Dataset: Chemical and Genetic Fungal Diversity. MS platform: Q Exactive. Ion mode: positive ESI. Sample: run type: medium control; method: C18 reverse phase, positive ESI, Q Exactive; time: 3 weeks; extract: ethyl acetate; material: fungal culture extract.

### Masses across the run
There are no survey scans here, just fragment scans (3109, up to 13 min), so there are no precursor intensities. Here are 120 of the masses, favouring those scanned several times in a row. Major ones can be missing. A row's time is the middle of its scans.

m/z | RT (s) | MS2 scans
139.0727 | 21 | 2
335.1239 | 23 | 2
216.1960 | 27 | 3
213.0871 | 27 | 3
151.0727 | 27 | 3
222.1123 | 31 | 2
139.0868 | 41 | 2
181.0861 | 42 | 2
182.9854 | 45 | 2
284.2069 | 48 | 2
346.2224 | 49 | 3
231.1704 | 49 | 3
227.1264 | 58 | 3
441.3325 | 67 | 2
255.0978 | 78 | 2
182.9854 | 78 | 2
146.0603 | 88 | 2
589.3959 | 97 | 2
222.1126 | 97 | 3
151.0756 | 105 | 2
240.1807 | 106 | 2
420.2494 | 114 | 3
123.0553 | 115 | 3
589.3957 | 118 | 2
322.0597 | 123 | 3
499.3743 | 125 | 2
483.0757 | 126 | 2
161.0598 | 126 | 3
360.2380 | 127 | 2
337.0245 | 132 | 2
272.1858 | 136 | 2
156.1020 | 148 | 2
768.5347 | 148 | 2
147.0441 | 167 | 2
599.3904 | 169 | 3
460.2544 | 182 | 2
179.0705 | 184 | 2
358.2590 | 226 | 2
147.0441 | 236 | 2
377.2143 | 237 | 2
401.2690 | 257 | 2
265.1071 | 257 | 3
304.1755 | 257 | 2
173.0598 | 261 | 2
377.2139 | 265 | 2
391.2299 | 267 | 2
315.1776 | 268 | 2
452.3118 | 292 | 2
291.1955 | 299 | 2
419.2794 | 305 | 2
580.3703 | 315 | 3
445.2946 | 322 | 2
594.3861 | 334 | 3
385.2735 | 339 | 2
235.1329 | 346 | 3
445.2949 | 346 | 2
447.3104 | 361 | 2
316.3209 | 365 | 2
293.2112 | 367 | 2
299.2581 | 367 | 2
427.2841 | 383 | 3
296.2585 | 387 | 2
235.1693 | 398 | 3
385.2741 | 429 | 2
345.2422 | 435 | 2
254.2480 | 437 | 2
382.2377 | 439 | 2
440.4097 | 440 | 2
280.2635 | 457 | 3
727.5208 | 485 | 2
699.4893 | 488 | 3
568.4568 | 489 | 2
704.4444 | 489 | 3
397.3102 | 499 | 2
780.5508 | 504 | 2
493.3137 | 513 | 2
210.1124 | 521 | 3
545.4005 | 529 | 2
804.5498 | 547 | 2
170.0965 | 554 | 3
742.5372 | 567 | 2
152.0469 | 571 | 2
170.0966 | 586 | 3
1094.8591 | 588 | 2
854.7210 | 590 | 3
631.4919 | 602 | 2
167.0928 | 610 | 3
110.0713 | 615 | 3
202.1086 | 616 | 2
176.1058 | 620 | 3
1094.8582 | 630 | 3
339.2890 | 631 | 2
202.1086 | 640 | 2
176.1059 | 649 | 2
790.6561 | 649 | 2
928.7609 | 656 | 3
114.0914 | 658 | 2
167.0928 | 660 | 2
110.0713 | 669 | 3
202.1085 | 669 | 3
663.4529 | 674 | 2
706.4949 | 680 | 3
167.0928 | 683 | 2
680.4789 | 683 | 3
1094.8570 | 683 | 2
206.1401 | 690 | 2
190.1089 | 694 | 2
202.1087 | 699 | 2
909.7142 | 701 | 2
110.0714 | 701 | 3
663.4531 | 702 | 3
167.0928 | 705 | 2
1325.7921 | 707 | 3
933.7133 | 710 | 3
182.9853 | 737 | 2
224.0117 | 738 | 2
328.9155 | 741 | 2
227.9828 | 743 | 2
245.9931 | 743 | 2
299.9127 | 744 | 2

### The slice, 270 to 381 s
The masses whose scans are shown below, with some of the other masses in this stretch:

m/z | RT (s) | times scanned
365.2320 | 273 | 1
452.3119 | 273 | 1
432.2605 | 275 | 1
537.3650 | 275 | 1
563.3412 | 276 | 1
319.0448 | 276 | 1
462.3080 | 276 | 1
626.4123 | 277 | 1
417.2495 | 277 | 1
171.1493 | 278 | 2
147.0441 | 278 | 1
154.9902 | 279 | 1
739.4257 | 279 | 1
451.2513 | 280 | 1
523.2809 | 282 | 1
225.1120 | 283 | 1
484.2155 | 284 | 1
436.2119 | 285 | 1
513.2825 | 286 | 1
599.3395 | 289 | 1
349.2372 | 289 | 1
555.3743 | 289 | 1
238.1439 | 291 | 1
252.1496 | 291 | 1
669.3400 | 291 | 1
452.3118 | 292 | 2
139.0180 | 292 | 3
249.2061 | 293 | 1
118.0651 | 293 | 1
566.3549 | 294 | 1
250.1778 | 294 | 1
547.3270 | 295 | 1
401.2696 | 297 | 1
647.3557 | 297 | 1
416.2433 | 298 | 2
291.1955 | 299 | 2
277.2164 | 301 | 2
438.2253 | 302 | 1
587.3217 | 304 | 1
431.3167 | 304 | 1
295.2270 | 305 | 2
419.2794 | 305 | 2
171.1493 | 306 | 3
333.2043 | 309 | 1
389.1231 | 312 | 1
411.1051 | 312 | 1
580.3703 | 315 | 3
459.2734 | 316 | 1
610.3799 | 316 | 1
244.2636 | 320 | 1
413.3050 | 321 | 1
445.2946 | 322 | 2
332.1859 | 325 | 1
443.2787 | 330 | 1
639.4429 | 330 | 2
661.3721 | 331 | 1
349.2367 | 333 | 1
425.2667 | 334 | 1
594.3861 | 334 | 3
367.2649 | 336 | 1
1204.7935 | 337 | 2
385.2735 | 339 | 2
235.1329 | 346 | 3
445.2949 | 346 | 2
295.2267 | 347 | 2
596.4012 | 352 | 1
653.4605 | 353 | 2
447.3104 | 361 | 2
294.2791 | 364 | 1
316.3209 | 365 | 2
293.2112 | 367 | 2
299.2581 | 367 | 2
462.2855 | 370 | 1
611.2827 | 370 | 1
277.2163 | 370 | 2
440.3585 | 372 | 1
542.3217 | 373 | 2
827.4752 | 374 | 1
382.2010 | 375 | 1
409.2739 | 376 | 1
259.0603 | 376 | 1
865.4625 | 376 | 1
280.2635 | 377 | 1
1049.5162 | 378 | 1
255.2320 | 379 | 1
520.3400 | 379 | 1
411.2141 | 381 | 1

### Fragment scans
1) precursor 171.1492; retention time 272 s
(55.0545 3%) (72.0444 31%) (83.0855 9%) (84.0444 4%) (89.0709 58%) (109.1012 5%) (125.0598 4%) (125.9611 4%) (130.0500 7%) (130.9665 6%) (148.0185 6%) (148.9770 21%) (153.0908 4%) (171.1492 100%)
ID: Tentatively 3-Cyclohexyl-1,1-dimethylurea, CN(C)C(=O)NC1CCCCC1 (C9H18N2O, [M+H]+).
Structure candidates for C9H18N2O [M+H]+, most likely first:
  3-Cyclohexyl-1,1-dimethylurea, CN(C)C(=O)NC1CCCCC1: 52%
  something else: 48%
Fragment ions:
  171.1492 = C9H19N2O+ precursor
  109.1012 = C8H13+
  89.0709 = C3H9N2O+
  84.0444 = C4H6NO+
  83.0855 = C6H11+
  72.0444 = C3H6NO+
  55.0545 = C4H7+

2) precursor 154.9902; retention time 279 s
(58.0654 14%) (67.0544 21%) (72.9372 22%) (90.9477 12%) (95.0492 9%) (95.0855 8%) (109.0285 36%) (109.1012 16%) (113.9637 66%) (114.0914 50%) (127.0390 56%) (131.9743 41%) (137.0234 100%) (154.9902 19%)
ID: Likely iron adduct ion: FeC4H7N2O+. This scan alone may not settle the call.

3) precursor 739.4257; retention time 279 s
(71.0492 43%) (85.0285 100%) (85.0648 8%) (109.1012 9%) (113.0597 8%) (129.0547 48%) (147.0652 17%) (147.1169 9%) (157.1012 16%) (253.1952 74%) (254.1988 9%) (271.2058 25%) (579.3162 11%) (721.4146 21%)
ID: [M+H]+ of C39H62O13; a weak lead is CC1OC(OC2C(OC3CCC4(C)C(=CCC5C4CCC4(C)C5CC5OC6(CCC(CO)CO6)C(C)C54)C3)OC(CO)C(O)C2O)C(O)C(O)C1O or something close to it.
Fragment ions:
  721.4146 = C39H61O12+
  579.3162 = C31H47O10+
  271.2058 = C19H27O+
  253.1952 = C19H25+
  157.1012 = C12H13+
  147.1169 = C11H15+
  147.0652 = C6H11O4+
  129.0547 = C6H9O3+
  113.0597 = C6H9O2+
  109.1012 = C8H13+
  85.0648 = C5H9O+
  85.0285 = C4H5O2+
  71.0492 = C4H7O+

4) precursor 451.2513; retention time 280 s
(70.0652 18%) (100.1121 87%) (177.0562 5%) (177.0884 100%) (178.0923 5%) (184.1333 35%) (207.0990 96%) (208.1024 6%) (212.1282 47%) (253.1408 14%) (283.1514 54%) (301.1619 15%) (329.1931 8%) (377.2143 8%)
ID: Low-mass fragments fit 100.1121 C6H14N+, 70.0652 C4H8N+. Often a marker: 70.0652 (proline immonium); isomers are possible.

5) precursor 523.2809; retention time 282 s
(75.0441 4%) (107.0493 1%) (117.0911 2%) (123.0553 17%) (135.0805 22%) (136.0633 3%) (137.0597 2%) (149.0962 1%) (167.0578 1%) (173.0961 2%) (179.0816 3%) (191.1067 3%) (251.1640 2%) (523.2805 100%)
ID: Ion C30H39N2O6+, likely [M]+ of C30H39N2O6; structure open. Class: Benzene and substituted derivatives.
Fragment ions:
  523.2805 = C30H39N2O6+ precursor
  251.1640 = C15H23O3+
  191.1067 = C12H15O2+
  179.0816 = C9H11N2O2+
  173.0961 = C12H13O+
  149.0962 = C10H13O+
  137.0597 = C8H9O2+
  136.0633 = C7H8N2O+•
  135.0805 = C9H11O+
  123.0553 = C6H7N2O+
  117.0911 = C6H13O2+
  107.0493 = C7H7O+
  75.0441 = C3H7O2+

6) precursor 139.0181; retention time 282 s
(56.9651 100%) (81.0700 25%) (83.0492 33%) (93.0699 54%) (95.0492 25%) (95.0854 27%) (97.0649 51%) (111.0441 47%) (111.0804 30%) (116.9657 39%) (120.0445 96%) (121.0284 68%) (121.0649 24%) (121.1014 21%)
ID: Likely calcium adduct ion: CaC4H7N2O+. This scan alone may not settle the call.

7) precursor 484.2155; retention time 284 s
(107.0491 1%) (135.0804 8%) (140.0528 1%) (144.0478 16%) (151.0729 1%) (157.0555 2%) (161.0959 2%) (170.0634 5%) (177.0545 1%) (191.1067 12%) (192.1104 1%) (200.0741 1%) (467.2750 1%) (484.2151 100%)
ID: Low-mass fragments fit 135.0804 C9H11O+, 107.0491 C7H7O+. Candidate ion formulas, none certain: C27H34NO5S+ 0.50.

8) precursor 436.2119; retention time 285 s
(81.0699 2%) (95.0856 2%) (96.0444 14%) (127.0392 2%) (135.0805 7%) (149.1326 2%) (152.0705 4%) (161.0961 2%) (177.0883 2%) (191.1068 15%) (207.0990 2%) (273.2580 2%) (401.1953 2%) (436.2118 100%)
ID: Best ion formula, uncertain: C26H30NO5+.
Fragment ions:
  436.2118 = C26H30NO5+ precursor
  191.1068 = C12H15O2+
  161.0961 = C11H13O+
  152.0705 = C8H10NO2+
  149.1326 = C11H17+
  135.0805 = C9H11O+
  127.0392 = C6H7O3+
  96.0444 = C5H6NO+
  95.0856 = C7H11+
  81.0699 = C6H9+

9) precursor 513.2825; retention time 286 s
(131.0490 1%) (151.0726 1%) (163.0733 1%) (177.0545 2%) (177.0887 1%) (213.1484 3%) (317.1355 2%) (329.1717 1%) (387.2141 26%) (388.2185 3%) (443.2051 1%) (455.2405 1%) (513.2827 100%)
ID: Ion C28H42NaO7+, likely [M+Na]+ of C28H42O7; structure open.
Fragment ions:
  513.2827 = C28H42NaO7+ precursor
  443.2051 = C23H32NaO7+
  387.2141 = C21H32NaO5+
  317.1355 = C16H22NaO5+
  213.1484 = C12H21O3+
  177.0545 = C10H9O3+

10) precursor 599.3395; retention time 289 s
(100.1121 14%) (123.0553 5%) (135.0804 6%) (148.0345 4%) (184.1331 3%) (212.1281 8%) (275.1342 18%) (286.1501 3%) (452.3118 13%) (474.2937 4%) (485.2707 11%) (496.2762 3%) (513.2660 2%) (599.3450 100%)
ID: Low-mass fragments fit 135.0804 C9H11O+, 123.0553 C6H7N2O+, 100.1121 C6H14N+. Candidate ion formulas, none certain: C27H47N6O9+ 0.25.

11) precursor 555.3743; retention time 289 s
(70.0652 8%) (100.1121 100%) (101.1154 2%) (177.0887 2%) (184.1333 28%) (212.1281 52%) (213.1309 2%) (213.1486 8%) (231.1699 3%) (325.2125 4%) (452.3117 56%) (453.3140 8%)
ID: Ion C28H51N4O7+, likely [M+H]+ of C28H50N4O7; structure open.
Fragment ions:
  452.3117 = C24H42N3O5+
  213.1486 = C12H21O3+
  212.1281 = C11H18NO3+
  184.1333 = C10H18NO2+
  100.1121 = C6H14N+
  70.0652 = C4H8N+

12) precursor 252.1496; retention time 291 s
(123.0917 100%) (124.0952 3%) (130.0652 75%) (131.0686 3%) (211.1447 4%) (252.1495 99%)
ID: Ion C16H18N3+, likely [M+H]+ of C16H17N3; structure open.
Fragment ions:
  252.1495 = C16H18N3+ precursor
  130.0652 = C9H8N+
  123.0917 = C7H11N2+

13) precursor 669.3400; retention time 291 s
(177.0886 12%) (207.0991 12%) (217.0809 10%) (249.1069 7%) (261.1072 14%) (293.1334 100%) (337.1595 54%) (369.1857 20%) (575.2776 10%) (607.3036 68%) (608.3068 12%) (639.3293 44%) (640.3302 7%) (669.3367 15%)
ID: Best ion formula, uncertain: C24H46N12NaO9+.
Structure candidates for C24H46N12O9 [M+Na]+, most likely first:
  COCN(COC)c1nc(NCOCNc2nc(N(COC)COC)nc(N(COC)COC)n2)nc(N(COC)COC)n1: 18%
  something else: 82%
Fragment ions:
  669.3367 = C24H46N12NaO9+ precursor
  639.3293 = C23H44N12NaO8+
  607.3036 = C22H40N12NaO7+
  261.1072 = C9H14N6NaO2+
  249.1069 = C8H14N6NaO2+
  217.0809 = C7H10N6NaO+

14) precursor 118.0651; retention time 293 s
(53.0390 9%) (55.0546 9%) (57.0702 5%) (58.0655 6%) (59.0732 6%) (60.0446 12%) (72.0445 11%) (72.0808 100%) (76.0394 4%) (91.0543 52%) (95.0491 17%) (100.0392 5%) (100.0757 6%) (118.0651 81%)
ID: Best ion formula, uncertain: C8H8N+.

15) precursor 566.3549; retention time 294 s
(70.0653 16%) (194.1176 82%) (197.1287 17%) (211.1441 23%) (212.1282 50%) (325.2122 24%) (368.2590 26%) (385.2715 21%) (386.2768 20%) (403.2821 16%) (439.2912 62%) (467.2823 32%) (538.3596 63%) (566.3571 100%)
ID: [M+H]+ of C28H47N5O7; a weak lead is CCC(C)C1NC(=O)C2CCCN2C(=O)C(CC(C)C)OC(=O)CCNC(=O)C(C)NC(=O)C(C(C)C)NC1=O or something close to it.
Structure candidates for C28H47N5O7 [M+H]+, most likely first:
  CCC(C)C1NC(=O)C2CCCN2C(=O)C(CC(C)C)OC(=O)CCNC(=O)C(C)NC(=O)C(C(C)C)NC1=O: 15%
  something else: 85%
Fragment ions:
  566.3571 = C28H48N5O7+ precursor
  538.3596 = C27H48N5O6+
  439.2912 = C22H39N4O5+
  403.2821 = C23H37N3O3+•
  386.2768 = C18H36N5O4+
  385.2715 = C23H35N3O2+•
  368.2590 = C24H34NO2+
  325.2122 = C17H29N2O4+
  212.1282 = C11H18NO3+
  211.1441 = C11H19N2O2+
  197.1287 = C10H17N2O2+
  194.1176 = C11H16NO2+
  70.0653 = C4H8N+

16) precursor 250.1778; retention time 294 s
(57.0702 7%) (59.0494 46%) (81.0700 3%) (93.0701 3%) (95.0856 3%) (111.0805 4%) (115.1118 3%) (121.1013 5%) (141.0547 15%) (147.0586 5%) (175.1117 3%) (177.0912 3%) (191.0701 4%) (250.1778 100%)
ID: [M+Na]+ of C13H25NO2; a weak lead is 13-aminotridec-8-enoic acid, NCCCCC=CCCCCCCC(=O)O or something close to it. This ion alone may not settle the call.
Fragment ions:
  250.1778 = C13H25NNaO2+ precursor
  121.1013 = C9H13+
  115.1118 = C7H15O+
  111.0805 = C7H11O+
  95.0856 = C7H11+
  93.0701 = C7H9+
  81.0700 = C6H9+
  59.0494 = C3H7O+
  57.0702 = C4H9+

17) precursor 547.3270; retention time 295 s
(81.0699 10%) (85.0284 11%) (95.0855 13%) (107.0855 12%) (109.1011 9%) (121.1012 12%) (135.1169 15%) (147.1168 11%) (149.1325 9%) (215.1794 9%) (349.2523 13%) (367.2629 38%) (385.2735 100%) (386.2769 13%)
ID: Ion C31H47O8+, likely [M+H]+ of C31H46O8; structure open.
Fragment ions:
  385.2735 = C25H37O3+
  367.2629 = C25H35O2+
  349.2523 = C25H33O+
  215.1794 = C16H23+
  149.1325 = C11H17+
  147.1168 = C11H15+
  135.1169 = C10H15+
  121.1012 = C9H13+
  109.1011 = C8H13+
  107.0855 = C8H11+
  95.0855 = C7H11+
  85.0284 = C4H5O2+
  81.0699 = C6H9+

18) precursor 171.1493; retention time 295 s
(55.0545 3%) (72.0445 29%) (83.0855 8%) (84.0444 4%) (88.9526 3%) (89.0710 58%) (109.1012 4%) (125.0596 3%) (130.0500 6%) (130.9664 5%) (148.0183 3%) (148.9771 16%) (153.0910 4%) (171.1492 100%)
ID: Tentatively 3-Cyclohexyl-1,1-dimethylurea, CN(C)C(=O)NC1CCCCC1 (C9H18N2O, [M+H]+).
Structure candidates for C9H18N2O [M+H]+, most likely first:
  3-Cyclohexyl-1,1-dimethylurea, CN(C)C(=O)NC1CCCCC1: 52%
  something else: 48%
Fragment ions:
  171.1492 = C9H19N2O+ precursor
  109.1012 = C8H13+
  89.0710 = C3H9N2O+
  84.0444 = C4H6NO+
  83.0855 = C6H11+
  72.0445 = C3H6NO+
  55.0545 = C4H7+

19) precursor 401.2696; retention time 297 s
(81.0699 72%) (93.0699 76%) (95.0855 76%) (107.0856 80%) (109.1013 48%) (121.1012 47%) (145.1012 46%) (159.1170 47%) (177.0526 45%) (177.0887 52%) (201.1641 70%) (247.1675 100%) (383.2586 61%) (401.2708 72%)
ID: Composition C25H37O4+; not identified further.
Fragment ions:
  401.2708 = C25H37O4+ precursor
  383.2586 = C25H35O3+
  201.1641 = C15H21+
  159.1170 = C12H15+
  145.1012 = C11H13+
  121.1012 = C9H13+
  109.1013 = C8H13+
  107.0856 = C8H11+
  95.0855 = C7H11+
  93.0699 = C7H9+
  81.0699 = C6H9+

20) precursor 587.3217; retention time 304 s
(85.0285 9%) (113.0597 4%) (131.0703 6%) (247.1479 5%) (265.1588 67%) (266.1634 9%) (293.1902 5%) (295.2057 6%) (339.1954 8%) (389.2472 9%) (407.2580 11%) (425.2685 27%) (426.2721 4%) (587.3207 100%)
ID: Composition C33H47O9+; not identified further.
Fragment ions:
  587.3207 = C33H47O9+ precursor
  425.2685 = C27H37O4+
  407.2580 = C27H35O3+
  389.2472 = C27H33O2+
  339.1954 = C22H27O3+
  295.2057 = C21H27O+
  293.1902 = C21H25O+
  265.1588 = C19H21O+
  247.1479 = C19H19+
  131.0703 = C6H11O3+
  113.0597 = C6H9O2+
  85.0285 = C4H5O2+

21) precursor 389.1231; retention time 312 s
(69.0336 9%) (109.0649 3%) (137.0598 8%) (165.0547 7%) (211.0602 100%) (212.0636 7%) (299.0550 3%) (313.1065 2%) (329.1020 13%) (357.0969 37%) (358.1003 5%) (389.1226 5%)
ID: Neutral formula C20H20O8 ([M+H]+); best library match 3-O-methylfunicone, SMILES CC=Cc1occ(C(=O)c2c(OC)cc(OC)cc2C(=O)OC)c(=O)c1OC.
Fragment ions:
  389.1226 = C20H21O8+ precursor
  357.0969 = C19H17O7+
  329.1020 = C18H17O6+ from *c1cc(OC)cc(OC)c1C(=O)c1coc(C=CC)c(OC)c1=O
  313.1065 = C18H17O5+
  299.0550 = C16H11O6+
  211.0602 = C10H11O5+
  165.0547 = C9H9O3+ from *c1coc(C=CC)c(OC)c1=O
  137.0598 = C8H9O2+
  109.0649 = C7H9O+
  69.0336 = C4H5O+

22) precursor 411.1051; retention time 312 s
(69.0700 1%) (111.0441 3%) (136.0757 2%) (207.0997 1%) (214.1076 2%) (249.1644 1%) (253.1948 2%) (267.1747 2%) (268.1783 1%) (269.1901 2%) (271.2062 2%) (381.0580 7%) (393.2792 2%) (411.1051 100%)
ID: Appears at about the same time as scan 21, and the two masses fit one molecule, C20H20O8, as [M+H]+ there and [M+Na]+ here. The ion is then C20H20NaO8+.
Fragment ions:
  411.1051 = C20H20NaO8+ precursor
  381.0580 = C18H14NaO8+
  111.0441 = C6H7O2+
  69.0700 = C5H9+

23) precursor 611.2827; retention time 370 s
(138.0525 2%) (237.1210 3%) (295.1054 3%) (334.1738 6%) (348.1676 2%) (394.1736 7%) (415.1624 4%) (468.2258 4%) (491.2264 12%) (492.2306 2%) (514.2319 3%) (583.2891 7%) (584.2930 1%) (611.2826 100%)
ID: Best ion formula, uncertain: C33H40N4NaO6+.
Structure candidates for C33H40N4O6 [M+Na]+, most likely first:
  CC(C)C1NC(=O)C2CCCN2C(=O)C(Cc2ccccc2)NC(=O)C(Cc2ccccc2)OC(=O)C2CCCN2C1=O (in silico): 13%
  something else: 87%
Fragment ions:
  611.2826 = C33H40N4NaO6+ precursor
  583.2891 = C32H40N4NaO5+
  514.2319 = C28H33N3NaO5+
  491.2264 = C25H32N4NaO5+
  468.2258 = C27H31N3NaO3+
  394.1736 = C20H25N3NaO4+
  348.1676 = C19H23N3NaO2+
  334.1738 = C15H25N3NaO4+
  295.1054 = C15H16N2NaO3+
  237.1210 = C10H18N2NaO3+
  138.0525 = C5H9NNaO2+

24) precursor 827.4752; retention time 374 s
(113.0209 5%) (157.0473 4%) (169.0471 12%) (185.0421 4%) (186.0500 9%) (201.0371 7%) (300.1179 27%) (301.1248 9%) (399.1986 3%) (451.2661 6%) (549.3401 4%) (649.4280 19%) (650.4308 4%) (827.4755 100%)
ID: Ion C41H72NaO15+, likely [M+Na]+ of C41H72O15; structure open.
Structure candidates for C41H72O15 [M+Na]+, most likely first:
  CCC(C)CC(C)C=C(C)C(OC1OC(CO)C(O)C(O)C1O)C(C)C=C(C)C(O)C(C)C=C(C)C(O)C(C)C=C(C)C(=O)OC(C(O)CO)C(O)C(O)CO: 4%
  CCC(C)CC(C)C=C(C)C(OC1OC(CO)C(O)C(O)C1O)C(C)C=C(C)C(O)C(C)C=C(C)C(O)C(C)C=C(C)C(=O)OC(CO)C(O)C(O)C(O)CO: 4%
  CCC(C)CC(C)C=C(C)C(OC1OC(CO)C(O)C(O)C1O)C(C)C=C(C)C(O)C(C)C=C(C)C(O)C(C)C=C(C)C(=O)OCC(O)C(O)C(O)C(O)CO: 4%
  something else: 88%
Fragment ions:
  827.4755 = C41H72NaO15+ precursor
  649.4280 = C35H62NaO9+
  549.3401 = C29H50NaO8+
  451.2661 = C23H40NaO7+
  399.1986 = C18H32NaO8+
  301.1248 = C12H22NaO7+
  201.0371 = C6H10NaO6+
  185.0421 = C6H10NaO5+
  169.0471 = C6H10NaO4+
  157.0473 = C5H10NaO4+
  113.0209 = C3H6NaO3+

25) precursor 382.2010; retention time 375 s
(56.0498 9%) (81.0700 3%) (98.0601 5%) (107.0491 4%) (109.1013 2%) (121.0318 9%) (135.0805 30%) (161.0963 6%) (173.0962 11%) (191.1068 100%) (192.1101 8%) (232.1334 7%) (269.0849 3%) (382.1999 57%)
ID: Composition C23H28NO4+; not identified further.
Fragment ions:
  382.1999 = C23H28NO4+ precursor
  232.1334 = C14H18NO2+
  191.1068 = C12H15O2+
  173.0962 = C12H13O+
  161.0963 = C11H13O+
  135.0805 = C9H11O+
  107.0491 = C7H7O+
  98.0601 = C5H8NO+
  56.0498 = C3H6N+

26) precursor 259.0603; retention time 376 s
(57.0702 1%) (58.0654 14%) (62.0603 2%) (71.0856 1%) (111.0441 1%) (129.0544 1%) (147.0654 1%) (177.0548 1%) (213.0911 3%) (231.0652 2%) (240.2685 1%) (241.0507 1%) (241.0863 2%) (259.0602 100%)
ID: Composition C14H11O5+; not identified further. This scan alone may not settle the call.

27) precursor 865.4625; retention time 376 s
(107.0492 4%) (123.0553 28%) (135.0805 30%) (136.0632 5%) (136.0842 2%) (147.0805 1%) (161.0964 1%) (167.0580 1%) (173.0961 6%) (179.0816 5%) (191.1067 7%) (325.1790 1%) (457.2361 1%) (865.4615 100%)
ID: Low-mass fragments fit 135.0805 C9H11O+, 123.0553 C6H7N2O+, 107.0492 C7H7O+.

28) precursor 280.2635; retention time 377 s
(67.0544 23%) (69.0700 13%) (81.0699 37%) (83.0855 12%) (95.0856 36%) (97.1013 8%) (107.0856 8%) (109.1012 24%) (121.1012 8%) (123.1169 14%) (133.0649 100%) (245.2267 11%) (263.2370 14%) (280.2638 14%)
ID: Composition C18H34NO+; not identified further.
Fragment ions:
  280.2638 = C18H34NO+ precursor
  263.2370 = C18H31O+
  245.2267 = C18H29+
  123.1169 = C9H15+
  121.1012 = C9H13+
  109.1012 = C8H13+
  107.0856 = C8H11+
  97.1013 = C7H13+
  95.0856 = C7H11+
  83.0855 = C6H11+
  81.0699 = C6H9+
  69.0700 = C5H9+
  67.0544 = C5H7+

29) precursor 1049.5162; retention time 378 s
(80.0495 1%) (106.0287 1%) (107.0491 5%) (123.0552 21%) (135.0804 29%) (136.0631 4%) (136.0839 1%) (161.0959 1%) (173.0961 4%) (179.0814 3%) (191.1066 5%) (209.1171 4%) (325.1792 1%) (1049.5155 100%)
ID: Low-mass fragments fit 135.0804 C9H11O+, 123.0552 C6H7N2O+, 107.0491 C7H7O+.

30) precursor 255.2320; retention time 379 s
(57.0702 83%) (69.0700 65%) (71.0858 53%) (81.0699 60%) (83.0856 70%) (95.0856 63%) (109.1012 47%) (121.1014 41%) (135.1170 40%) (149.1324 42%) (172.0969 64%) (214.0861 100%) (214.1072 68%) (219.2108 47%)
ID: Neutral losses: 2 H2O to 219.2108. Low-mass fragments fit 109.1012 C8H13+, 95.0856 C7H11+, 83.0856 C6H11+, 81.0699 C6H9+, 71.0858 C5H11+, 69.0700 C5H9+, 57.0702 C4H9+.

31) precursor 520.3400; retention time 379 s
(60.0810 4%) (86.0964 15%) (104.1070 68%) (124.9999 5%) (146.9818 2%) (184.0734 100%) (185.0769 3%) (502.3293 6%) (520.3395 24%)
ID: Ion C26H51NO7P+, likely [M+H]+ of C26H50NO7P; structure open. Class: Glycerophospholipids.
Fragment ions:
  520.3395 = C26H51NO7P+ precursor
  502.3293 = C26H49NO6P+
  184.0734 = C5H15NO4P+
  124.9999 = C2H6O4P+
  104.1070 = C5H14NO+
  86.0964 = C5H12N+

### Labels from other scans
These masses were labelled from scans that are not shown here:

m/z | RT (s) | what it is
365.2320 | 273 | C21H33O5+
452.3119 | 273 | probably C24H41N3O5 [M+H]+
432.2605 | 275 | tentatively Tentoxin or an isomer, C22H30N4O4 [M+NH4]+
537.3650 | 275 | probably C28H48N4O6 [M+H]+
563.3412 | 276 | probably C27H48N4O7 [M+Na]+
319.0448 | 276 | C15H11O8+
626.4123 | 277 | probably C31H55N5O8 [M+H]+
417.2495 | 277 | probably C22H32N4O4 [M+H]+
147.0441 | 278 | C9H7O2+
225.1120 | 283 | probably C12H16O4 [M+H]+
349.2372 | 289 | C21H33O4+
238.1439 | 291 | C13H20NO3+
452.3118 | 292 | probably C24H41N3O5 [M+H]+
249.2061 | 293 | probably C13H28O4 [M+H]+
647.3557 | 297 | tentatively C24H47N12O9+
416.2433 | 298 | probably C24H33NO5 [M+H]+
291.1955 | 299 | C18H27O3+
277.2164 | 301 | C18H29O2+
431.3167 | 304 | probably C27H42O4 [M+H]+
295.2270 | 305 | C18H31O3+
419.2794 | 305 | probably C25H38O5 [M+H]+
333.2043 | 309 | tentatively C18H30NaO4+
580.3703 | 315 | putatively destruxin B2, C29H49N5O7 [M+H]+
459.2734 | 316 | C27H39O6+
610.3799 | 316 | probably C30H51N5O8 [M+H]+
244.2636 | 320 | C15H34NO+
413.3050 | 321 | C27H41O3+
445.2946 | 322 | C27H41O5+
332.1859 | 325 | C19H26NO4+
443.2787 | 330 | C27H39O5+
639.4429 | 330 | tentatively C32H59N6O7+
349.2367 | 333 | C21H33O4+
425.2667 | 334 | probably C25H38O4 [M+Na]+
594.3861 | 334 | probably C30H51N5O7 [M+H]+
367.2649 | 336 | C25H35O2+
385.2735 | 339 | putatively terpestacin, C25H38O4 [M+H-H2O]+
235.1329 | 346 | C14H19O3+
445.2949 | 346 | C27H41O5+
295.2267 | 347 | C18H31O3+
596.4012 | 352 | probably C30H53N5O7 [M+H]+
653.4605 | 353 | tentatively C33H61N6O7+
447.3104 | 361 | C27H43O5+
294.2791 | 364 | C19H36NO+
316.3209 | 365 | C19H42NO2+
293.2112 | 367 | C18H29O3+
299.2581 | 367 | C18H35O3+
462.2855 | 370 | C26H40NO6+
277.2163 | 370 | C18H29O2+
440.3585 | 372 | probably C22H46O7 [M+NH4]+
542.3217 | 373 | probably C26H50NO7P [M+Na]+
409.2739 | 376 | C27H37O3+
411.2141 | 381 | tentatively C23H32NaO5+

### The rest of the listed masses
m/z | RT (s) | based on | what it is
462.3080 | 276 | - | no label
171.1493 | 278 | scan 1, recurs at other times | tentatively 3-Cyclohexyl-1,1-dimethylurea, C9H18N2O [M+H]+ (perhaps background, or a peak's tail)
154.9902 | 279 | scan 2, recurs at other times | probably an iron adduct ion (perhaps background, or a peak's tail)
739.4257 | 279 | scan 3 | tentatively CC1OC(OC2C(OC3CCC4(C)C(=CCC5C4CCC4(C)C5CC5OC6(CCC(CO)CO6)C(C)C54)C3)OC(CO)C(O)C2O)C(O)C(O)C1O or an isomer, C39H62O13 [M+H]+
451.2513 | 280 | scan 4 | no label
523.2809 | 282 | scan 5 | probably C30H39N2O6 [M]+
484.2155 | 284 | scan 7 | no label
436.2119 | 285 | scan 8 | tentatively C26H30NO5+
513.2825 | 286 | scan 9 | probably C28H42O7 [M+Na]+
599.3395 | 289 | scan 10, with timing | probably [M+2Na-H]+ of the molecule that gives 555.3743 (C28H50N4O7)
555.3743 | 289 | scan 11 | probably C28H50N4O7 [M+H]+
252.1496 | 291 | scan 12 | probably C16H17N3 [M+H]+
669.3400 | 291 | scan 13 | tentatively C24H46N12NaO9+
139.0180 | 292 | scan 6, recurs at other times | probably a calcium adduct ion (perhaps background, or a peak's tail)
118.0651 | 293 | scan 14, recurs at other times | tentatively C8H8N+ (perhaps background, or a peak's tail)
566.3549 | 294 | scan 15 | tentatively CCC(C)C1NC(=O)C2CCCN2C(=O)C(CC(C)C)OC(=O)CCNC(=O)C(C)NC(=O)C(C(C)C)NC1=O or an isomer, C28H47N5O7 [M+H]+
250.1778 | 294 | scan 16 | tentatively 13-aminotridec-8-enoic acid or an isomer, C13H25NO2 [M+Na]+
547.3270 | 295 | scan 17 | probably C31H46O8 [M+H]+
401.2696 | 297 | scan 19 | C25H37O4+
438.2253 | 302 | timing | probably [M+Na]+ of the molecule that gives 416.2433 (C24H33NO5)
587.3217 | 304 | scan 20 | C33H47O9+
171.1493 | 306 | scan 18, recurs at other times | tentatively 3-Cyclohexyl-1,1-dimethylurea, C9H18N2O [M+H]+ (perhaps background, or a peak's tail)
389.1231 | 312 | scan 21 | putatively 3-O-methylfunicone, C20H20O8 [M+H]+
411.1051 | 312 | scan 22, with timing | probably [M+Na]+ of the molecule that gives 389.1231 (putatively 3-O-methylfunicone)
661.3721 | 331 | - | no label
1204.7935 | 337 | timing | probably [2M+NH4]+ of the molecule that gives 594.3861 (C30H51N5O7)
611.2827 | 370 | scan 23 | tentatively C33H40N4NaO6+
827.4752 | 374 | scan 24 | probably C41H72O15 [M+Na]+
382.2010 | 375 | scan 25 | C23H28NO4+
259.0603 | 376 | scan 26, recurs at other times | probably C14H11O5+ (perhaps background, or a peak's tail)
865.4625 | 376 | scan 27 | no label
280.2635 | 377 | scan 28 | C18H34NO+
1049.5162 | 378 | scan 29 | no label
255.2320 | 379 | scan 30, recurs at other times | no label (perhaps background, or a peak's tail)
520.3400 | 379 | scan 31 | probably C26H50NO7P [M+H]+

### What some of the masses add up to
- At 289 s, 2 masses probably come from one molecule, C28H50N4O7: 555.3743 [M+H]+ and 599.3395 [M+2Na-H]+.
- At 298 s, 2 masses probably come from one molecule, C24H33NO5: 416.2433 [M+H]+ and 438.2253 [M+Na]+.
- At 312 s, 2 masses probably come from one molecule, putatively 3-O-methylfunicone (C20H20O8): 389.1231 [M+H]+ and 411.1051 [M+Na]+.
- At 334 s, 2 masses probably come from one molecule, C30H51N5O7: 594.3861 [M+H]+ and 1204.7935 [2M+NH4]+.